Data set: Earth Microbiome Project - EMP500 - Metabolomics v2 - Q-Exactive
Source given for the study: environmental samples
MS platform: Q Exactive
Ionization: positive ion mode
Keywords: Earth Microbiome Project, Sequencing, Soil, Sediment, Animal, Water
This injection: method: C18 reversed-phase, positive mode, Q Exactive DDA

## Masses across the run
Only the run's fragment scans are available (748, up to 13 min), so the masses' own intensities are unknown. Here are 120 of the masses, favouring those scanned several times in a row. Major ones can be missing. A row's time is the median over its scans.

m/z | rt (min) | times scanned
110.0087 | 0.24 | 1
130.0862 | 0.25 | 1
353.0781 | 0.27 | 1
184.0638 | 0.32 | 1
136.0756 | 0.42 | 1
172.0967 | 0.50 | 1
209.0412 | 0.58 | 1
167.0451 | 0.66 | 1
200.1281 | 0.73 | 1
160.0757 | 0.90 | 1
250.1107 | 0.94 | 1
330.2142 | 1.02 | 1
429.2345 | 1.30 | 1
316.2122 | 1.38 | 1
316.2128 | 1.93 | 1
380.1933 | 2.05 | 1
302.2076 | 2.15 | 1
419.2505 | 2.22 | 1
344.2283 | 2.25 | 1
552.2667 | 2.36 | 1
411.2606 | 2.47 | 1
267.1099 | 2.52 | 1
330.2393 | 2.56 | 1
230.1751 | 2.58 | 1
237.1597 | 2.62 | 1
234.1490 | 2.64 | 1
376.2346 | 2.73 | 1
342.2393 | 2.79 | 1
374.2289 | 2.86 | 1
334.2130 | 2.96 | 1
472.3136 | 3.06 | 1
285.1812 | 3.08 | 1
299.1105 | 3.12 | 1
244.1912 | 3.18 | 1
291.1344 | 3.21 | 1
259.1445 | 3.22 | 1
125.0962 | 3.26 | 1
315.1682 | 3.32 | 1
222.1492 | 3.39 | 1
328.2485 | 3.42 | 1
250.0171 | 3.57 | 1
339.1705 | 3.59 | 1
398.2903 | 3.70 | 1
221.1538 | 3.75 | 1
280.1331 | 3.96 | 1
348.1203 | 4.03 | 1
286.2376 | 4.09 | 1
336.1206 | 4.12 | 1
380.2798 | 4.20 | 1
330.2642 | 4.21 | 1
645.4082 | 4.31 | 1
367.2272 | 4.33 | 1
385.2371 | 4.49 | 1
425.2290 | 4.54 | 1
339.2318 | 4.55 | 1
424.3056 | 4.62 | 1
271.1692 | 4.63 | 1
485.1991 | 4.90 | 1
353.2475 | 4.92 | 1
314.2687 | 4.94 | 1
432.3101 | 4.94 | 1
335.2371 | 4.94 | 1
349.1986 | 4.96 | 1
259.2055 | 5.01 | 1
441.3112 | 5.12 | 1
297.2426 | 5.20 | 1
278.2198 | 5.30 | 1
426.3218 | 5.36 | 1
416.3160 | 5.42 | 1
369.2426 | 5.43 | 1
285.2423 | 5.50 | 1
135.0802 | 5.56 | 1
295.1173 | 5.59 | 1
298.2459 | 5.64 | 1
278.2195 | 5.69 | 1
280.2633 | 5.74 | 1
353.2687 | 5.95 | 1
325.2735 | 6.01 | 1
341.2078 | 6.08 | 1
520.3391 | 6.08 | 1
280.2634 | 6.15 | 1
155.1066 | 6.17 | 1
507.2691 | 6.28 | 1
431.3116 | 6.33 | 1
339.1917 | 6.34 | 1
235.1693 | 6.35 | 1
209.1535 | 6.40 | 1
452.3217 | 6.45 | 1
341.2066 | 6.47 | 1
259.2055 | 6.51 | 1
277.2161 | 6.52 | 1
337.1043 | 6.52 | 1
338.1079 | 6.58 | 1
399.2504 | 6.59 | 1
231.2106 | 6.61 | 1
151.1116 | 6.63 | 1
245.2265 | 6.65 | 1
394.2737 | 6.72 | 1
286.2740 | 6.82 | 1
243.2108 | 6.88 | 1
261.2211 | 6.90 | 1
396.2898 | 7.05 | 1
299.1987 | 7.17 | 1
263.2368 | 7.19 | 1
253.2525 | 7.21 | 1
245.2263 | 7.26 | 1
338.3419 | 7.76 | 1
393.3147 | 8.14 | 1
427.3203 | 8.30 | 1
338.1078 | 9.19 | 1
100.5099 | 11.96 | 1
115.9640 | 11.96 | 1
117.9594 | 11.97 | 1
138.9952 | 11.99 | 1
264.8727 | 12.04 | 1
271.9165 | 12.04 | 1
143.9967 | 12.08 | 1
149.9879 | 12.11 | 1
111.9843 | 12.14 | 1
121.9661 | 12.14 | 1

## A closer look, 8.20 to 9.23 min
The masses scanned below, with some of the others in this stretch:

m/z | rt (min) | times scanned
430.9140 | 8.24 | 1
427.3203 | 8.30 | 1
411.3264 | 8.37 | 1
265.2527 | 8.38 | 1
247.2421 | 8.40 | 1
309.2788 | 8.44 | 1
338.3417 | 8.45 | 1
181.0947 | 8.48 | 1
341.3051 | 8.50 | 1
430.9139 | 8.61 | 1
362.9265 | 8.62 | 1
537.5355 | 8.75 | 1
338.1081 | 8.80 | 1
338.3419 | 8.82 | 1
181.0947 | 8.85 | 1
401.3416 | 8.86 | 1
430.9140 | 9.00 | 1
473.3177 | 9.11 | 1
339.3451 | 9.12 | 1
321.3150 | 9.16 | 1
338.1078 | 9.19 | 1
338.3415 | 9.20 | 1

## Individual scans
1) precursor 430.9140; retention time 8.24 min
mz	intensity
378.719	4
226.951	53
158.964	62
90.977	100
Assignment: Likely salt cluster ion.

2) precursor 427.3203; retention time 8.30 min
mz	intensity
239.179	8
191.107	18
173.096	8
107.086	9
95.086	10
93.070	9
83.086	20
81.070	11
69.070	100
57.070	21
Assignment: C28H43O3+; most likely C28H42O3 as [M+H]+. No structure assigned.
Annotated peaks:
  57.070: C4H9+
  69.070: C5H9+
  81.070: C6H9+
  83.086: C6H11+
  93.070: C7H9+
  95.086: C7H11+
  107.086: C8H11+
  173.096: C12H13O+
  191.107: C12H15O2+
  239.179: C18H23+ (loss of C10H20O3)
Possible structures for C28H42O3 [M+H]+ (probability):
  5,8-Epidioxyergosta-6,9(11),22-trien-3-ol, CC(C)C(C)C=CC(C)C1CCC2C34C=CC5(CC(O)CCC5(C)C3=CCC12C)OO4, p=15%
  ergosta-5,8,22-trien-3beta,11alpha-dihydroxyl-7-one, CC(C)C(C)C=CC(C)C1CCC2C3=C(C(O)CC21C)C1(C)CCC(O)CC1=CC3=O, p=12%
  CC(C)C(C)C=CC(C)C1CCC2C3=C(CCC21C)C1(C)CCC(O)CC12OC2C3=O, p=8%
  CC(C)C(C)C=CC(C)C1CCC2C3=CC(=O)C4(O)CC(O)CCC4(C)C3=CCC21C (in silico), p=5%
  CC(C)C(C)C=CC(C)C1CCC2C3=CC(=O)C45CC(O)CCC4(C)C3(CCC21C)O5, p=4%
  none of these, p=56%

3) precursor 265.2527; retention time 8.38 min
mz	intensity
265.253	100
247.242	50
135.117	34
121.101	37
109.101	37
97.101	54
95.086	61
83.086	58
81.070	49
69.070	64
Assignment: Lipid FA 18:1 (C18H34O2, [M+H-H2O]+), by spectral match. Compound class: fatty acid.
Annotated peaks:
  69.070: C5H9+ (loss of C13H24O)
  81.070: C6H9+ (loss of C12H24O)
  83.086: C6H11+ (loss of C12H22O)
  95.086: C7H11+ (loss of C11H22O)
  97.101: C7H13+ (loss of C11H20O)
  109.101: C8H13+ (loss of C10H20O)
  121.101: C9H13+ (loss of C9H20O)
  135.117: C10H15+ (loss of C8H18O)
  247.242: C18H31+ (loss of H2O)
  265.253: precursor

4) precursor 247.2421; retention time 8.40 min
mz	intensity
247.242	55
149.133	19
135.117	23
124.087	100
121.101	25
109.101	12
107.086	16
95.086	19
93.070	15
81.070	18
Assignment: Elutes with scan 3, and together they fit one molecule, C18H34O2, as [M+H-H2O]+ there and [M+H-2H2O]+ here. That would make the ion C18H31+.
Annotated peaks:
  81.070: C6H9+ (loss of C12H22)
  93.070: C7H9+ (loss of C11H22)
  95.086: C7H11+ (loss of C11H20)
  107.086: C8H11+ (loss of C10H20)
  109.101: C8H13+ (loss of C10H18)
  121.101: C9H13+ (loss of C9H18)
  135.117: C10H15+ (loss of C8H16)
  149.133: C11H17+ (loss of C7H14)
  247.242: precursor
Possible structures (probability):
  octadeca-7,9,12-trien-6-ol, CCCCCC=CCC=CC=CC(O)CCCCC as [M+H-H2O]+, p=16%
  octadeca-9,12,15-trien-8-ol, CCC=CCC=CCC=CC(O)CCCCCCC as [M+H-H2O]+, p=8%
  octadeca-3,6,9,12-tetraene, CCC=CCC=CCC=CCC=CCCCCC as [M+H]+, p=6%
  none of these, p=70%

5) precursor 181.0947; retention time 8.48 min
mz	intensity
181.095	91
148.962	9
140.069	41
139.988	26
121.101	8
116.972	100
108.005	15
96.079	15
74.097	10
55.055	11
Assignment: Best ion formula, uncertain: C7H14N2NaO2+.

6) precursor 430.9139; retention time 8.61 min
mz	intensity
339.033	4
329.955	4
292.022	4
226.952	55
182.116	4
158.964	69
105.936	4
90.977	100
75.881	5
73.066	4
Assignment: Likely salt cluster ion.

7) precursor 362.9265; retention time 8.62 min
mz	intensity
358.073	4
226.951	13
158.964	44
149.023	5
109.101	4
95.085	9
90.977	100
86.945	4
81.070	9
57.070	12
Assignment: Likely salt cluster ion.

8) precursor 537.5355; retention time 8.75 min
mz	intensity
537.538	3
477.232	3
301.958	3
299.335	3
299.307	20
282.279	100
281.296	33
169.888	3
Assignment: [M+H]+ of C34H68N2O2; probably N-[2-(hexadecanoylamino)ethyl]hexadecanamide, CCCCCCCCCCCCCCCC(=O)NCCNC(=O)CCCCCCCCCCCCCCC or a near isomer. Likely class: Fatty Acyls.
Annotated peaks:
  281.296: C18H37N2+
  282.279: C18H36NO+
  537.538: precursor

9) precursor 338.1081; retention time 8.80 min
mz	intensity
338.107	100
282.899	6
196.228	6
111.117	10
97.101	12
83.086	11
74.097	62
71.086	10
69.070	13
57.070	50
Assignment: Fragments with one fitting formula: 111.117 C8H15+, 97.101 C7H13+, 83.086 C6H11+, 74.097 C4H12N+, 69.070 C5H9+.

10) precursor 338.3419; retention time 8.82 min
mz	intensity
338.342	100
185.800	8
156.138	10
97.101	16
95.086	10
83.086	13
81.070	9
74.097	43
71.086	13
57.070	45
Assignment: C22H44NO+; most likely C22H43NO as [M+H]+. No structure assigned.
Annotated peaks:
  57.070: C4H9+
  71.086: C5H11+
  74.097: C4H12N+
  81.070: C6H9+
  83.086: C6H11+
  95.086: C7H11+
  97.101: C7H13+
  156.138: C9H18NO+ (loss of C13H26)
  338.342: precursor

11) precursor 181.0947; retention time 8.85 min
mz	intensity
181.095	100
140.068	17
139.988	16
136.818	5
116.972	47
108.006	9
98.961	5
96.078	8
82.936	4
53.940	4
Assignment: Best ion formula, uncertain: C7H14N2NaO2+.

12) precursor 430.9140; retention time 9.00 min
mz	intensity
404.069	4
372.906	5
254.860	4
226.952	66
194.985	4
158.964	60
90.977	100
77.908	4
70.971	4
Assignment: Likely salt cluster ion.

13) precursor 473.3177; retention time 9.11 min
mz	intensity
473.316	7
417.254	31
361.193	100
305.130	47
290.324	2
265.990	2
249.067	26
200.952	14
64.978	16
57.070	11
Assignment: C29H46O3P+; most likely C29H45O3P as [M+H]+. No structure assigned.
Annotated peaks:
  57.070: C4H9+
  249.067: C13H14O3P+
  305.130: C17H22O3P+ (loss of C12H24)
  361.193: C21H30O3P+ (loss of C8H16)
  417.254: C25H38O3P+ (loss of C4H8)
  473.316: precursor
Possible structures for C29H45O3P [M+H]+ (probability):
  CC(C)(C)c1ccc(OP(C)(=O)Oc2ccc(C(C)(C)C)cc2C(C)(C)C)c(C(C)(C)C)c1, p=25%
  bis(2,4-ditert-butylphenyl) methyl phosphite, COP(Oc1ccc(C(C)(C)C)cc1C(C)(C)C)Oc1ccc(C(C)(C)C)cc1C(C)(C)C, p=14%
  Cc1cc(C(C)(C)C)c(OP(O)Oc2ccc(C(C)(C)C)cc2C(C)(C)C)c(C(C)(C)C)c1, p=11%
  none of these, p=50%

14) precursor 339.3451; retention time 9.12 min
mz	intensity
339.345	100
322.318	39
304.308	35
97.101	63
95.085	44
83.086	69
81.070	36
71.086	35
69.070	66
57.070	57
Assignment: Tentatively the lipid FA 22:1 amide (C22H43NO, [M+H]+). What was isolated is the M+1 isotope of that ion.

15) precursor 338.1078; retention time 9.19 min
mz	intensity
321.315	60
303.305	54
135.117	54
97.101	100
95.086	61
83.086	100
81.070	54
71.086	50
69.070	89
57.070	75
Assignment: Ranked ion formulas (unconfirmed): C12H20NO10+ 0.83. If C12H20NO10+: assigned product ions: 135.117 C10H15+, 97.101 C7H13+, 95.086 C7H11+, 83.086 C6H11+, 81.070 C6H9+, 71.086 C5H11+, 69.070 C5H9+, 57.070 C4H9+.

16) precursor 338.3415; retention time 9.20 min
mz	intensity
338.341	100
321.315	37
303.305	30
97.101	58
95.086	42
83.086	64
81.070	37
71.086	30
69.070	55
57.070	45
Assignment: C22H44NO+; most likely C22H43NO as [M+H]+. No structure assigned.
Annotated peaks:
  57.070: C4H9+
  69.070: C5H9+
  71.086: C5H11+
  81.070: C6H9+
  83.086: C6H11+
  95.086: C7H11+
  97.101: C7H13+
  303.305: C22H39+ (loss of H2O + NH3)
  321.315: C22H41O+ (loss of NH3)
  338.341: precursor

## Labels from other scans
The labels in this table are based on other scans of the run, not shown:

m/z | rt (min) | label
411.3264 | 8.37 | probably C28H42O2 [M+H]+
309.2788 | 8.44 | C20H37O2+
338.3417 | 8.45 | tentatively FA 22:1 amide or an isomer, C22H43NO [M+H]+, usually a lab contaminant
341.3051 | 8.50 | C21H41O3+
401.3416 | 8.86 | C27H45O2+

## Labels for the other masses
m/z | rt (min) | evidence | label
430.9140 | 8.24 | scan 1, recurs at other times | probably a salt cluster ion (perhaps background, or a peak's tail)
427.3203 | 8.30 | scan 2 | probably C28H42O3 [M+H]+
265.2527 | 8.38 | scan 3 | putatively FA 18:1, C18H34O2 [M+H-H2O]+
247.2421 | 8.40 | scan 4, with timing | probably [M+H-2H2O]+ of the molecule that gives 265.2527 (putatively FA 18:1)
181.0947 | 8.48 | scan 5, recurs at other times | tentatively C7H14N2NaO2+ (perhaps background, or a peak's tail)
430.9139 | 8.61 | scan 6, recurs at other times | probably a salt cluster ion (perhaps background, or a peak's tail)
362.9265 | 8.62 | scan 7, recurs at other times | probably a salt cluster ion (perhaps background, or a peak's tail)
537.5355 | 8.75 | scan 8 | likely N-[2-(hexadecanoylamino)ethyl]hexadecanamide or an isomer, C34H68N2O2 [M+H]+, usually a lab contaminant
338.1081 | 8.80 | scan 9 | unlabelled
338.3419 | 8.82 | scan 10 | probably C22H43NO [M+H]+
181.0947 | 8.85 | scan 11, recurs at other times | tentatively C7H14N2NaO2+ (perhaps background, or a peak's tail)
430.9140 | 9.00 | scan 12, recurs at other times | probably a salt cluster ion (perhaps background, or a peak's tail)
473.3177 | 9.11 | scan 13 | probably C29H45O3P [M+H]+
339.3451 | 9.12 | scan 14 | perhaps an isotope peak of C22H44NO+
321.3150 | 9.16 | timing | probably [M+H-NH3]+ of the molecule that gives 338.3415 (C22H43NO)
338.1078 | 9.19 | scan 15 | unlabelled
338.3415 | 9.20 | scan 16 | probably C22H43NO [M+H]+

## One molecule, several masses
- At 8.38 min, 2 masses probably come from one molecule, putatively FA 18:1 (C18H34O2): 265.2527 [M+H-H2O]+ and 247.2421 [M+H-2H2O]+.
- At 9.20 min, 2 masses probably come from one molecule, C22H43NO: 338.3415 [M+H]+ and 321.3150 [M+H-NH3]+.